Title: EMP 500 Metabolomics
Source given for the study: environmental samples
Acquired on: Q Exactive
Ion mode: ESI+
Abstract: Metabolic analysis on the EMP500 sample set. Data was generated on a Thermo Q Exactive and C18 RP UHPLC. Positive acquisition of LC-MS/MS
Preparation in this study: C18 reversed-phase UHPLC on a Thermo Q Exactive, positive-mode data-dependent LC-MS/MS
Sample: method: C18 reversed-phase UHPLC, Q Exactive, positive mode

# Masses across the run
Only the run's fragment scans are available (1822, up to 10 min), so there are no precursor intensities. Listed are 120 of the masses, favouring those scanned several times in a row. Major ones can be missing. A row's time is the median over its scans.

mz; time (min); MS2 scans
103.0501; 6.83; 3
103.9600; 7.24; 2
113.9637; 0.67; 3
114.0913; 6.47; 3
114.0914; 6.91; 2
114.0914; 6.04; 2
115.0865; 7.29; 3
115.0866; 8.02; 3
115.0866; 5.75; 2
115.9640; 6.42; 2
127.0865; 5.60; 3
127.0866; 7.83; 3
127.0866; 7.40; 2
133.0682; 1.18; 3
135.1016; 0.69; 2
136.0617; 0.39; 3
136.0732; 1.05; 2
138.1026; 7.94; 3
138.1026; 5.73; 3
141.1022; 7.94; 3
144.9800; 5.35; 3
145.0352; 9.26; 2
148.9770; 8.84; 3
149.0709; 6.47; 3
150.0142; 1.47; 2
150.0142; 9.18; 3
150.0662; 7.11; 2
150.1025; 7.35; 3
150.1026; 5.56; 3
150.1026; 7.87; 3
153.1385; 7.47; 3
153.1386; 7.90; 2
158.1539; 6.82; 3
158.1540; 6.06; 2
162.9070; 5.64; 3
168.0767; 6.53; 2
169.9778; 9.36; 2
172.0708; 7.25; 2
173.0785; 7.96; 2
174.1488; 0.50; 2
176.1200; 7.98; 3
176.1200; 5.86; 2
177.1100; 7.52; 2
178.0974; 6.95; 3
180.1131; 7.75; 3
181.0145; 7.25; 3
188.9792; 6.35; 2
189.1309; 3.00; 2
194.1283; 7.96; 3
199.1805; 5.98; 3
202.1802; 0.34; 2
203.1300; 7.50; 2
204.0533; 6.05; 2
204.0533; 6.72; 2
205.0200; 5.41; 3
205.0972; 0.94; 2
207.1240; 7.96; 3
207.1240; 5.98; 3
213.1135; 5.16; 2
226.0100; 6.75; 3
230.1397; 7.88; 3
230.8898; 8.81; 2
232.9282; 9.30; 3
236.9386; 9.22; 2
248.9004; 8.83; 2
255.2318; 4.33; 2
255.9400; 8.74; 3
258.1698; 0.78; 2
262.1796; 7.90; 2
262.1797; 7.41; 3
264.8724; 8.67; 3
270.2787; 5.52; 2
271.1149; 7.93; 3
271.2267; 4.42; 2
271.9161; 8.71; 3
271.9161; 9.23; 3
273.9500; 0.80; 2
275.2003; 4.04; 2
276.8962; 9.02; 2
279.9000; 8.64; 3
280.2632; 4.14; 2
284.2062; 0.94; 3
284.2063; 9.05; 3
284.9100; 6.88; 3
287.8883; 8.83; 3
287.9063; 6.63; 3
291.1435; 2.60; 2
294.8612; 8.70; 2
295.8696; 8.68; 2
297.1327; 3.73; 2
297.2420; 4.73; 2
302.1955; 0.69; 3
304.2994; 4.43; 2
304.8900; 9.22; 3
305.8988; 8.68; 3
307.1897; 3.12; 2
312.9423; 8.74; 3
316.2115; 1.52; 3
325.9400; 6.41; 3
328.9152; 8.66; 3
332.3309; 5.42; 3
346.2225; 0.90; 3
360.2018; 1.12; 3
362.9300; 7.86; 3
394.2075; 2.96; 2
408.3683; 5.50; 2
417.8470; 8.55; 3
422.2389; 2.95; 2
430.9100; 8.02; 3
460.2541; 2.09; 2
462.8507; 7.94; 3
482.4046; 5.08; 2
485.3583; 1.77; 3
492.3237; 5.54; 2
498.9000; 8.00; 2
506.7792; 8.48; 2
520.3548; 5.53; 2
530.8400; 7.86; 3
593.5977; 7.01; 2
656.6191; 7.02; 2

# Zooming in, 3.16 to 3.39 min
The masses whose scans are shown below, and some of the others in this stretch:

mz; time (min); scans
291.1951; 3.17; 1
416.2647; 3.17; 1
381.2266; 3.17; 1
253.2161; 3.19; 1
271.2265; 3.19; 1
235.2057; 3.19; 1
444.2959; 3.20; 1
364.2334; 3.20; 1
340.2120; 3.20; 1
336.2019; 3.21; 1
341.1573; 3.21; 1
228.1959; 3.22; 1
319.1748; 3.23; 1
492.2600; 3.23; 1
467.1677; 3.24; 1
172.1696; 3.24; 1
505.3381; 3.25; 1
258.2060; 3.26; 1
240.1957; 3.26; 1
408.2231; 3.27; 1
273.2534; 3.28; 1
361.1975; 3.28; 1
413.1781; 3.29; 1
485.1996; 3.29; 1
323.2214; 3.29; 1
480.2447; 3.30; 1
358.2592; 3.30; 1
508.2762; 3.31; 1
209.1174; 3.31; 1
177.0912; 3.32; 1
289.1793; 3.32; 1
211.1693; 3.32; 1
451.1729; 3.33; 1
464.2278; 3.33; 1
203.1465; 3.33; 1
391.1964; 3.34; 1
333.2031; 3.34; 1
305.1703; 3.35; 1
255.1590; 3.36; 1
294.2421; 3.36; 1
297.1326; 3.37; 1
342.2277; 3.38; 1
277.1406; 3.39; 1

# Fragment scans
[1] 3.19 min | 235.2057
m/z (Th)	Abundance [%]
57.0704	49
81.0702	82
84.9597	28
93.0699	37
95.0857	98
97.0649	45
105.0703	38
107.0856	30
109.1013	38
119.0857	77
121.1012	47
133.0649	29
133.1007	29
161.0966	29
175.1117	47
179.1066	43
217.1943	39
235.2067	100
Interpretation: Composition C16H27O+; not identified further.
Fragment ions: 235.2067 C16H27O+ (precursor); 217.1943 C16H25+; 133.1007 C10H13+; 121.1012 C9H13+; 119.0857 C9H11+; 109.1013 C8H13+; 107.0856 C8H11+; 105.0703 C8H9+; 97.0649 C6H9O+; 95.0857 C7H11+; 93.0699 C7H9+; 81.0702 C6H9+; 57.0704 C4H9+

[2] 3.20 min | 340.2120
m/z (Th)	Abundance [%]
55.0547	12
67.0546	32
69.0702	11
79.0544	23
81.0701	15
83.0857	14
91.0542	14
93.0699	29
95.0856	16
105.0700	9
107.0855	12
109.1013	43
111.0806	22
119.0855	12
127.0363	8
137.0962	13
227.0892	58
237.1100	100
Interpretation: Ion C18H30NO5+, likely [M+NH4]+ of C18H26O5; structure open.
Fragment ions: 137.0962 C9H13O+; 119.0855 C9H11+; 111.0806 C7H11O+; 109.1013 C8H13+; 107.0855 C8H11+; 105.0700 C8H9+; 95.0856 C7H11+; 93.0699 C7H9+; 91.0542 C7H7+; 83.0857 C6H11+; 81.0701 C6H9+; 79.0544 C6H7+; 69.0702 C5H9+; 67.0546 C5H7+; 55.0547 C4H7+

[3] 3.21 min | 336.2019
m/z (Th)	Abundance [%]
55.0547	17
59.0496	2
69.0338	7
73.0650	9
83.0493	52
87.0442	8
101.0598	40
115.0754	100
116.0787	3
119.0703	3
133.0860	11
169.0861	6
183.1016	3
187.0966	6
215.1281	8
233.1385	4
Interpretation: Ion C15H30NO7+, likely [M+NH4]+ of C15H26O7; structure open.
Fragment ions: 233.1385 C11H21O5+; 215.1281 C11H19O4+; 187.0966 C9H15O4+; 169.0861 C9H13O3+; 133.0860 C6H13O3+; 115.0754 C6H11O2+; 101.0598 C5H9O2+; 87.0442 C4H7O2+; 83.0493 C5H7O+; 73.0650 C4H9O+; 69.0338 C4H5O+; 55.0547 C4H7+

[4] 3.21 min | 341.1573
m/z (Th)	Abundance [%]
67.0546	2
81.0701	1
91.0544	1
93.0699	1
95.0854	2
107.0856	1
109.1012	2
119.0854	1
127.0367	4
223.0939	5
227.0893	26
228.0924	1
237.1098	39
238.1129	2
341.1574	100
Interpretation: Comes out with scan 3, and together they fit one molecule, C15H26O7, as [M+NH4]+ there and [M+Na]+ here. So this ion is probably C15H26NaO7+.
Fragment ions: 341.1574 C15H26NaO7+ (precursor); 237.1098 C11H18NaO4+; 227.0893 C9H16NaO5+; 223.0939 C10H16NaO4+; 127.0367 C4H8NaO3+; 109.1012 C8H13+; 67.0546 C5H7+

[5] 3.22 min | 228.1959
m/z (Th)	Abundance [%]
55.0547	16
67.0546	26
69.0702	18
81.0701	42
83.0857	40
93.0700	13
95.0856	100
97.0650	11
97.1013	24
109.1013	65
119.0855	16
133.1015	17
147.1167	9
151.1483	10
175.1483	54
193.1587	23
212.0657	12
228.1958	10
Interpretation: Composition C13H26NO2+; not identified further. Likely class: Fatty Acyls.
Fragment ions: 228.1958 C13H26NO2+ (precursor); 193.1587 C13H21O+; 175.1483 C13H19+; 151.1483 C11H19+; 147.1167 C11H15+; 133.1015 C10H13+; 119.0855 C9H11+; 109.1013 C8H13+; 97.1013 C7H13+; 97.0650 C6H9O+; 95.0856 C7H11+; 93.0700 C7H9+; 83.0857 C6H11+; 81.0701 C6H9+; 69.0702 C5H9+; 67.0546 C5H7+; 55.0547 C4H7+

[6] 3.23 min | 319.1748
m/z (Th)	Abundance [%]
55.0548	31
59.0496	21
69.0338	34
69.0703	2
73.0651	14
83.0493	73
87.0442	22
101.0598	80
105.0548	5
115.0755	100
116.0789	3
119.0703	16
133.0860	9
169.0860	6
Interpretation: Elutes with scan 3, and the two masses fit one molecule, C15H26O7, as [M+NH4]+ there and [M+H]+ here. The ion is then C15H27O7+.
Fragment ions: 169.0860 C9H13O3+; 133.0860 C6H13O3+; 119.0703 C5H11O3+; 115.0755 C6H11O2+; 105.0548 C4H9O3+; 101.0598 C5H9O2+; 87.0442 C4H7O2+; 83.0493 C5H7O+; 73.0651 C4H9O+; 69.0338 C4H5O+; 59.0496 C3H7O+; 55.0548 C4H7+

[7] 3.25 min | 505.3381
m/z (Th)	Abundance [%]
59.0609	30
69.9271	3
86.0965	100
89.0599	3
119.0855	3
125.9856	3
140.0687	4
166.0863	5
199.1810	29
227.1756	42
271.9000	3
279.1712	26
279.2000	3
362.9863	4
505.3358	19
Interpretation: Tentatively CC(C)CC(N)C(=O)NC(CC(C)C)C(=O)NC(CC(C)C)C(=O)NC(Cc1ccccc1)C(=O)O or a related isomer (C27H44N4O5, [M+H]+).
Candidates for C27H44N4O5 [M+H]+, with the chance of each: CC(C)CC(N)C(=O)NC(CC(C)C)C(=O)NC(CC(C)C)C(=O)NC(Cc1ccccc1)C(=O)O: 0.07; CCC(C)C(N)C(=O)NC(C(=O)NC(C(=O)NC(Cc1ccccc1)C(=O)O)C(C)CC)C(C)CC: 0.06; something else: 0.87
Fragment ions: 505.3358 C27H45N4O5+ (precursor); 279.1712 C15H23N2O3+; 227.1756 C12H23N2O2+; 199.1810 C11H23N2O+; 166.0863 C9H12NO2+; 86.0965 C5H12N+; 59.0609 C2H7N2+

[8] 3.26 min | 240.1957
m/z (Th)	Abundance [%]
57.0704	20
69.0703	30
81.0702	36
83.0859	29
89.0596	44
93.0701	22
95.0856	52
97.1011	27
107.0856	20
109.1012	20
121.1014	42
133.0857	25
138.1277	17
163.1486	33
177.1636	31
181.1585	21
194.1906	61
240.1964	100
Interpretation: Composition C14H26NO2+; not identified further.
Fragment ions: 240.1964 C14H26NO2+ (precursor); 194.1906 C13H24N+; 181.1585 C12H21O+; 177.1636 C13H21+; 163.1486 C12H19+; 138.1277 C9H16N+; 121.1014 C9H13+; 109.1012 C8H13+; 107.0856 C8H11+; 97.1011 C7H13+; 95.0856 C7H11+; 93.0701 C7H9+; 83.0859 C6H11+; 81.0702 C6H9+; 69.0703 C5H9+; 57.0704 C4H9+

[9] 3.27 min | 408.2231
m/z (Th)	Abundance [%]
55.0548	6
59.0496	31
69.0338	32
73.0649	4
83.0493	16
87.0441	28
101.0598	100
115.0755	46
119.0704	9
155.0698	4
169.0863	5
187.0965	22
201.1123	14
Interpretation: Ion C18H34NO9+, likely [M+NH4]+ of C18H30O9; structure open.
Fragment ions: 201.1123 C10H17O4+; 187.0965 C9H15O4+; 169.0863 C9H13O3+; 155.0698 C8H11O3+; 119.0704 C5H11O3+; 115.0755 C6H11O2+; 101.0598 C5H9O2+; 87.0441 C4H7O2+; 83.0493 C5H7O+; 69.0338 C4H5O+; 59.0496 C3H7O+; 55.0548 C4H7+

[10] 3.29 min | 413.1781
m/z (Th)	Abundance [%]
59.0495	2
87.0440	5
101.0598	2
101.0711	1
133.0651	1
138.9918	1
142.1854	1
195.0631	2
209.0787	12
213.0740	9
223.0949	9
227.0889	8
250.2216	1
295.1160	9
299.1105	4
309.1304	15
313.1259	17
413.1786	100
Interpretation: Appears at about the same time as scan 9, and the two masses fit one molecule, C18H30O9, as [M+NH4]+ there and [M+Na]+ here. So this ion is probably C18H30NaO9+.
Candidates for C18H30O9 [M+Na]+, with the chance of each: CCOC(=O)CC(C)OC(=O)CC(C)OC(=O)CC(C)OC(=O)CC(C)O (in silico): 0.19; something else: 0.81
Fragment ions: 413.1786 C18H30NaO9+ (precursor); 313.1259 C13H22NaO7+; 309.1304 C14H22NaO6+; 299.1105 C12H20NaO7+; 295.1160 C13H20NaO6+; 227.0889 C9H16NaO5+; 223.0949 C10H16NaO4+; 213.0740 C8H14NaO5+; 209.0787 C9H14NaO4+; 195.0631 C8H12NaO4+; 133.0651 C9H9O+; 101.0598 C5H9O2+; 87.0440 C4H7O2+; 59.0495 C3H7O+

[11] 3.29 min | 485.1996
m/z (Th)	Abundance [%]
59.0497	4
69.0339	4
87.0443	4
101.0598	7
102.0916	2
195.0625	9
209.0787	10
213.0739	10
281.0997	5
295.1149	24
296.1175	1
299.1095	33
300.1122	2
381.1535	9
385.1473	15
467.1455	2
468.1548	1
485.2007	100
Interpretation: Ion C21H34NaO11+, likely [M+Na]+ of C21H34O11; structure open.
Candidates for C21H34O11 [M+Na]+, with the chance of each: COC(=O)CC(C)OC(=O)CC(C)OC(=O)CC(C)OC(=O)CC(C)OC(=O)CC(C)O (in silico): 0.23; something else: 0.77
Fragment ions: 485.2007 C21H34NaO11+ (precursor); 385.1473 C16H26NaO9+; 299.1095 C12H20NaO7+; 295.1149 C13H20NaO6+; 281.0997 C12H18NaO6+; 213.0739 C8H14NaO5+; 209.0787 C9H14NaO4+; 195.0625 C8H12NaO4+; 101.0598 C5H9O2+; 87.0443 C4H7O2+; 69.0339 C4H5O+; 59.0497 C3H7O+

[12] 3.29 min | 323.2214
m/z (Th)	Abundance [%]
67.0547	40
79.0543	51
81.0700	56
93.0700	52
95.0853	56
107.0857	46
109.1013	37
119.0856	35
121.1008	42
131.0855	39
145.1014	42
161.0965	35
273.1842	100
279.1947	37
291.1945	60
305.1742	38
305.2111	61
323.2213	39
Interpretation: Composition C19H31O4+; not identified further.
Fragment ions: 323.2213 C19H31O4+ (precursor); 305.2111 C19H29O3+; 291.1945 C18H27O3+; 279.1947 C17H27O3+; 273.1842 C18H25O2+; 161.0965 C11H13O+; 145.1014 C11H13+; 131.0855 C10H11+; 121.1008 C9H13+; 119.0856 C9H11+; 109.1013 C8H13+; 107.0857 C8H11+; 95.0853 C7H11+; 93.0700 C7H9+; 81.0700 C6H9+; 79.0543 C6H7+; 67.0547 C5H7+

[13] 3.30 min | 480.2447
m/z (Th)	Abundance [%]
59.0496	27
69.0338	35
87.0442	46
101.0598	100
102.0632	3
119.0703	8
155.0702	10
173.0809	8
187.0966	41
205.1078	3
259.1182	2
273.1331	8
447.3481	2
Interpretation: Appears at about the same time as scan 11, and together they fit one molecule, C21H34O11, as [M+Na]+ there and [M+NH4]+ here. That would make the ion C21H38NO11+.
Candidates for C21H34O11 [M+NH4]+, with the chance of each: COC(=O)CC(C)OC(=O)CC(C)OC(=O)CC(C)OC(=O)CC(C)OC(=O)CC(C)O (in silico): 0.12; COC(C)CC(=O)OC(C)CC(=O)OC(C)CC(=O)OC(C)CC(=O)OC(C)CC(=O)O (in silico): 0.05; something else: 0.83
Fragment ions: 273.1331 C13H21O6+; 187.0966 C9H15O4+; 173.0809 C8H13O4+; 155.0702 C8H11O3+; 119.0703 C5H11O3+; 101.0598 C5H9O2+; 87.0442 C4H7O2+; 69.0338 C4H5O+; 59.0496 C3H7O+

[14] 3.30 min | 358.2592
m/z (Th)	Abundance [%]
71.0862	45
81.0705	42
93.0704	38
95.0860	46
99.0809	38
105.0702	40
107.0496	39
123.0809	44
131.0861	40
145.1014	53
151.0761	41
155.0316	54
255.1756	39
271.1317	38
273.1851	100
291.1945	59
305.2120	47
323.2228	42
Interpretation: Ion C19H36NO5+, likely [M+NH4]+ of C19H32O5; structure open.
Fragment ions: 323.2228 C19H31O4+; 305.2120 C19H29O3+; 291.1945 C18H27O3+; 273.1851 C18H25O2+; 255.1756 C18H23O+; 151.0761 C9H11O2+; 145.1014 C11H13+; 131.0861 C10H11+; 123.0809 C8H11O+; 107.0496 C7H7O+; 105.0702 C8H9+; 99.0809 C6H11O+; 95.0860 C7H11+; 93.0704 C7H9+; 81.0705 C6H9+; 71.0862 C5H11+

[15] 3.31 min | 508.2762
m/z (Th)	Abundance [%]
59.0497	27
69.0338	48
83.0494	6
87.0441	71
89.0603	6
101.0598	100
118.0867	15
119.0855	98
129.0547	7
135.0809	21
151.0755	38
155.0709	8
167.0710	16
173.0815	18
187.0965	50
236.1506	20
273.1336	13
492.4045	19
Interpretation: Ion C23H42NO11+, likely [M+NH4]+ of C23H38O11; structure open. Likely class: Carboxylic acids and derivatives.
Candidates for C23H38O11 [M+NH4]+, with the chance of each: CCOC(=O)CC(C)OC(=O)CC(C)OC(=O)CC(C)OC(=O)CC(C)OC(=O)CC(C)OC (in silico): 0.12; something else: 0.88
Fragment ions: 273.1336 C13H21O6+; 236.1506 C10H22NO5+; 187.0965 C9H15O4+; 173.0815 C8H13O4+; 167.0710 C9H11O3+; 155.0709 C8H11O3+; 151.0755 C9H11O2+; 135.0809 C9H11O+; 129.0547 C6H9O3+; 119.0855 C9H11+; 101.0598 C5H9O2+; 89.0603 C4H9O2+; 87.0441 C4H7O2+; 83.0494 C5H7O+; 69.0338 C4H5O+; 59.0497 C3H7O+

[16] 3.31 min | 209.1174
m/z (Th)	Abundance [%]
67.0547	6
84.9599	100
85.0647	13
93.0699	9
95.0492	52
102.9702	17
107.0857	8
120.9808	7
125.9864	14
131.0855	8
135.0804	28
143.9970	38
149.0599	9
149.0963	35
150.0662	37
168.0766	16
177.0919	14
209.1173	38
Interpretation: Composition C12H17O3+; not identified further. A better scan would help confirm this.

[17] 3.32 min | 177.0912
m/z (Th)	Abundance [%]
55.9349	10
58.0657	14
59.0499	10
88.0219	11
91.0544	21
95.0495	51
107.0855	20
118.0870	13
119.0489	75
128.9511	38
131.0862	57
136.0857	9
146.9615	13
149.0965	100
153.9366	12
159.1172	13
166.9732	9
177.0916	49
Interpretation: Composition C11H13O2+; not identified further.
Candidates for C11H12O2 [M+H]+, with the chance of each: 2,2-dimethyl-3H-1-benzofuran-5-carbaldehyde, CC1(C)Cc2cc(C=O)ccc2O1: 0.10; 2,2-dimethyl-3H-1-benzofuran-3-carbaldehyde, CC1(C)Oc2ccccc2C1C=O: 0.08; 3,3-dimethyl-2H-1-benzofuran-6-carbaldehyde, CC1(C)COc2cc(C=O)ccc21: 0.07; something else: 0.75
Fragment ions: 177.0916 C11H13O2+ (precursor); 149.0965 C10H13O+; 131.0862 C10H11+; 119.0489 C8H7O+; 107.0855 C8H11+; 95.0495 C6H7O+; 91.0544 C7H7+; 59.0499 C3H7O+

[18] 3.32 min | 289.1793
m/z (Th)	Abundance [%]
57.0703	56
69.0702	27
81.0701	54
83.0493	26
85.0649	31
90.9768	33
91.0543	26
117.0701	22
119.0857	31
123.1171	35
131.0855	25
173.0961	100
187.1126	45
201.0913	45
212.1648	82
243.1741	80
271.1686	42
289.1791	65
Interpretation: Composition C18H25O3+; not identified further.
Fragment ions: 289.1791 C18H25O3+ (precursor); 271.1686 C18H23O2+; 243.1741 C17H23O+; 201.0913 C13H13O2+; 187.1126 C13H15O+; 173.0961 C12H13O+; 131.0855 C10H11+; 123.1171 C9H15+; 119.0857 C9H11+; 117.0701 C9H9+; 91.0543 C7H7+; 85.0649 C5H9O+; 83.0493 C5H7O+; 81.0701 C6H9+; 69.0702 C5H9+; 57.0703 C4H9+

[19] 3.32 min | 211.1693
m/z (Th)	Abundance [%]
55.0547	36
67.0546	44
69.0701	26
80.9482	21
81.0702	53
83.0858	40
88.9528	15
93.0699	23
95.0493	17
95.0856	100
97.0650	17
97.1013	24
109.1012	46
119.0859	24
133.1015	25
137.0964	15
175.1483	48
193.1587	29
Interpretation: Composition C13H23O2+; not identified further.
Fragment ions: 193.1587 C13H21O+; 175.1483 C13H19+; 137.0964 C9H13O+; 133.1015 C10H13+; 109.1012 C8H13+; 97.1013 C7H13+; 97.0650 C6H9O+; 95.0856 C7H11+; 95.0493 C6H7O+; 93.0699 C7H9+; 83.0858 C6H11+; 81.0702 C6H9+; 69.0701 C5H9+; 67.0546 C5H7+; 55.0547 C4H7+

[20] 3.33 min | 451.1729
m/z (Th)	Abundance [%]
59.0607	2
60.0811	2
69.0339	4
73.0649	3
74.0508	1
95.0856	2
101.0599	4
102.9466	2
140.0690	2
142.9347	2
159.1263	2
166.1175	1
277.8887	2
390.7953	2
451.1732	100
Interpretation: Best ion formula, uncertain: C24H28NaO7+. Another ion of the same compound would help confirm this.

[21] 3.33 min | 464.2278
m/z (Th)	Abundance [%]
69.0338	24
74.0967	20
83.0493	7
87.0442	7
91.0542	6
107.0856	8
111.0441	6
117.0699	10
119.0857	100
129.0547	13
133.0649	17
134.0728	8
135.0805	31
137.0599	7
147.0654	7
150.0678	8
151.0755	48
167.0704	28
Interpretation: Ion C24H34NO8+, likely [M+NH4]+ of C24H30O8; structure open.
Candidates for C24H30O8 [M+NH4]+, with the chance of each: COc1ccc(C2OCC3OC(c4ccc(C)c(C)c4)OC(C(O)CO)C3O2)cc1OC: 0.16; COc1ccc(C2OC3COC(c4ccc(C)c(C)c4)OC3C(C(O)CO)O2)cc1OC: 0.03; something else: 0.81
Fragment ions: 167.0704 C9H11O3+; 151.0755 C9H11O2+; 147.0654 C6H11O4+; 137.0599 C8H9O2+; 135.0805 C9H11O+; 133.0649 C9H9O+; 129.0547 C6H9O3+; 119.0857 C9H11+; 117.0699 C9H9+; 111.0441 C6H7O2+; 107.0856 C8H11+; 91.0542 C7H7+; 87.0442 C4H7O2+; 83.0493 C5H7O+; 69.0338 C4H5O+

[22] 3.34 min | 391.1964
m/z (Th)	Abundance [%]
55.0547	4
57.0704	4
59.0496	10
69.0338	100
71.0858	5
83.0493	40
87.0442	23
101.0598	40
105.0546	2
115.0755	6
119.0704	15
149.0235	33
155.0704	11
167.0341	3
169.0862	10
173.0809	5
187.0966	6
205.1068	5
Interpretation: Elutes with scan 9, and the two masses fit one molecule, C18H30O9, as [M+NH4]+ there and [M+H]+ here. The ion is then C18H31O9+.
Fragment ions: 205.1068 C9H17O5+; 187.0966 C9H15O4+; 173.0809 C8H13O4+; 169.0862 C9H13O3+; 155.0704 C8H11O3+; 149.0235 C8H5O3+; 119.0704 C5H11O3+; 115.0755 C6H11O2+; 101.0598 C5H9O2+; 87.0442 C4H7O2+; 83.0493 C5H7O+; 71.0858 C5H11+; 69.0338 C4H5O+; 59.0496 C3H7O+

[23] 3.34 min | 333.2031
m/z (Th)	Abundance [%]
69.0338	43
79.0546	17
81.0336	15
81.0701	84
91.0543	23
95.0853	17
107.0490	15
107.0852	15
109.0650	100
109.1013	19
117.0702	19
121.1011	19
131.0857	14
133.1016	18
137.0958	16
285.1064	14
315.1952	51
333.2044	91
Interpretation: Composition C18H30NaO4+; not identified further. Another ion of the same compound would help confirm this.
Fragment ions: 333.2044 C18H30NaO4+ (precursor); 137.0958 C9H13O+; 133.1016 C10H13+; 131.0857 C10H11+; 121.1011 C9H13+; 117.0702 C9H9+; 109.1013 C8H13+; 109.0650 C7H9O+; 107.0852 C8H11+; 107.0490 C7H7O+; 95.0853 C7H11+; 91.0543 C7H7+; 81.0701 C6H9+; 81.0336 C5H5O+; 79.0546 C6H7+; 69.0338 C4H5O+

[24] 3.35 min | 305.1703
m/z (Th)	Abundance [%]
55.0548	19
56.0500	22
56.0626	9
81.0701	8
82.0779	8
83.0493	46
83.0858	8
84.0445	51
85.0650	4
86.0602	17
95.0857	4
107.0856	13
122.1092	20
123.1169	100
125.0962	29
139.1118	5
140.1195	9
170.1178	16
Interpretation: Precursor ion composition C13H25N2O6+; no structure assigned.
Fragment ions: 170.1178 C9H16NO2+; 139.1118 C9H15O+; 125.0962 C8H13O+; 123.1169 C9H15+; 107.0856 C8H11+; 95.0857 C7H11+; 86.0602 C4H8NO+; 85.0650 C5H9O+; 84.0445 C4H6NO+; 83.0858 C6H11+; 83.0493 C5H7O+; 81.0701 C6H9+; 56.0500 C3H6N+; 55.0548 C4H7+

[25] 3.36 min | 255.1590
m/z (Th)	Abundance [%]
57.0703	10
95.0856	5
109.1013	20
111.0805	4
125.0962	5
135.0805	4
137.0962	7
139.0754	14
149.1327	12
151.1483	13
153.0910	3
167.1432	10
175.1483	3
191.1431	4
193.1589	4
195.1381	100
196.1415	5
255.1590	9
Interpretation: Composition C14H23O4+; not identified further.
Fragment ions: 255.1590 C14H23O4+ (precursor); 195.1381 C12H19O2+; 191.1431 C13H19O+; 167.1432 C11H19O+; 151.1483 C11H19+; 149.1327 C11H17+; 139.0754 C8H11O2+; 137.0962 C9H13O+; 135.0805 C9H11O+; 125.0962 C8H13O+; 109.1013 C8H13+; 95.0856 C7H11+; 57.0703 C4H9+

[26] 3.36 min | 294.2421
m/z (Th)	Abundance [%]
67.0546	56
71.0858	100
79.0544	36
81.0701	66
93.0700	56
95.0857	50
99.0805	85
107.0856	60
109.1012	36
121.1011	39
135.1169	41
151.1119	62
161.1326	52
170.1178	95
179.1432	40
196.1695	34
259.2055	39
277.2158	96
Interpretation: Composition C18H32NO2+; not identified further.
Fragment ions: 277.2158 C18H29O2+; 259.2055 C18H27O+; 196.1695 C12H22NO+; 179.1432 C12H19O+; 170.1178 C9H16NO2+; 161.1326 C12H17+; 151.1119 C10H15O+; 135.1169 C10H15+; 121.1011 C9H13+; 109.1012 C8H13+; 107.0856 C8H11+; 99.0805 C6H11O+; 95.0857 C7H11+; 93.0700 C7H9+; 81.0701 C6H9+; 79.0544 C6H7+; 71.0858 C5H11+; 67.0546 C5H7+

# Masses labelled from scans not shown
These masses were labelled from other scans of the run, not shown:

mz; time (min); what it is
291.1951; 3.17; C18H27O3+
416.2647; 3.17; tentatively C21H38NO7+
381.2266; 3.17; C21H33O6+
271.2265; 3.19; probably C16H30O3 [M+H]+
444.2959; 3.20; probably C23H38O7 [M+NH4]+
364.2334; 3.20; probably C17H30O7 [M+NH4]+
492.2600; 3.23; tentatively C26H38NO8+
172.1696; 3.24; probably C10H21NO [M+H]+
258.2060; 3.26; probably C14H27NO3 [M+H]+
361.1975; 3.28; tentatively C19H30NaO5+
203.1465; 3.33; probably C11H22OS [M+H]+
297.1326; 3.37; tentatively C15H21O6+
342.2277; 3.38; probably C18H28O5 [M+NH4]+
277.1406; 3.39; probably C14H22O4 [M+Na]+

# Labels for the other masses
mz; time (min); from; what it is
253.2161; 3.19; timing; probably [M+H-H2O]+ of the molecule that gives 271.2265 (C16H30O3)
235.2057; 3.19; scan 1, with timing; probably [M+H-2H2O]+ of the molecule that gives 271.2265 (C16H30O3)
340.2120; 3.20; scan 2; probably C18H26O5 [M+NH4]+
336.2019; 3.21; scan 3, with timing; probably [M+NH4]+ of the molecule that gives 319.1748 (C15H26O7)
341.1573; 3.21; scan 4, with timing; probably [M+Na]+ of the molecule that gives 319.1748 (C15H26O7)
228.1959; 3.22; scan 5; C13H26NO2+
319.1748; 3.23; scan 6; probably C15H26O7 [M+H]+
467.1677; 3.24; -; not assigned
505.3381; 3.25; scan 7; tentatively CC(C)CC(N)C(=O)NC(CC(C)C)C(=O)NC(CC(C)C)C(=O)NC(Cc1ccccc1)C(=O)O or an isomer, C27H44N4O5 [M+H]+
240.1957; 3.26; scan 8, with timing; probably [M+H-H2O]+ of the molecule that gives 258.2060 (C14H27NO3)
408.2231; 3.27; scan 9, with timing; probably [M+NH4]+ of the molecule that gives 391.1964 (C18H30O9)
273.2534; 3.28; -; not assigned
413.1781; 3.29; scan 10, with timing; probably [M+Na]+ of the molecule that gives 391.1964 (C18H30O9)
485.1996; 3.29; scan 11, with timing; probably [M+Na]+ of the molecule that gives 480.2447 (C21H34O11)
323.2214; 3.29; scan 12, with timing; probably [M+H-H2O]+ of the molecule that gives 358.2592 (C19H32O5)
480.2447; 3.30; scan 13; probably C21H34O11 [M+NH4]+
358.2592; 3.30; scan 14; probably C19H32O5 [M+NH4]+
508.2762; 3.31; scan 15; probably C23H38O11 [M+NH4]+
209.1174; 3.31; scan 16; probably C12H17O3+
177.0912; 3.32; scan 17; C11H13O2+
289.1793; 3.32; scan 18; C18H25O3+
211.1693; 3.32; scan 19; C13H23O2+
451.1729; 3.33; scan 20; tentatively C24H28NaO7+
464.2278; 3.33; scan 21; probably C24H30O8 [M+NH4]+
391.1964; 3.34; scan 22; probably C18H30O9 [M+H]+
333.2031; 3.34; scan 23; probably C18H30NaO4+
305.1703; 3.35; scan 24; C13H25N2O6+
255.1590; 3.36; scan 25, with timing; probably [M+H]+ of the molecule that gives 277.1406 (C14H22O4)
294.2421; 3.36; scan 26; C18H32NO2+

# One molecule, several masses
- At 3.19 min, 3 masses probably come from one molecule, C16H30O3: 271.2265 [M+H]+, 253.2161 [M+H-H2O]+ and 235.2057 [M+H-2H2O]+.
- At 3.23 min, 3 masses probably come from one molecule, C15H26O7: 319.1748 [M+H]+, 341.1573 [M+Na]+ and 336.2019 [M+NH4]+.
- At 3.26 min, 2 masses probably come from one molecule, C14H27NO3: 258.2060 [M+H]+ and 240.1957 [M+H-H2O]+.
- At 3.30 min, 2 masses probably come from one molecule, C21H34O11: 480.2447 [M+NH4]+ and 485.1996 [M+Na]+.
- At 3.30 min, 2 masses probably come from one molecule, C19H32O5: 358.2592 [M+NH4]+ and 323.2214 [M+H-H2O]+.
- At 3.34 min, 3 masses probably come from one molecule, C18H30O9: 391.1964 [M+H]+, 413.1781 [M+Na]+ and 408.2231 [M+NH4]+.
- At 3.39 min, 2 masses probably come from one molecule, C14H22O4: 277.1406 [M+Na]+ and 255.1590 [M+H]+.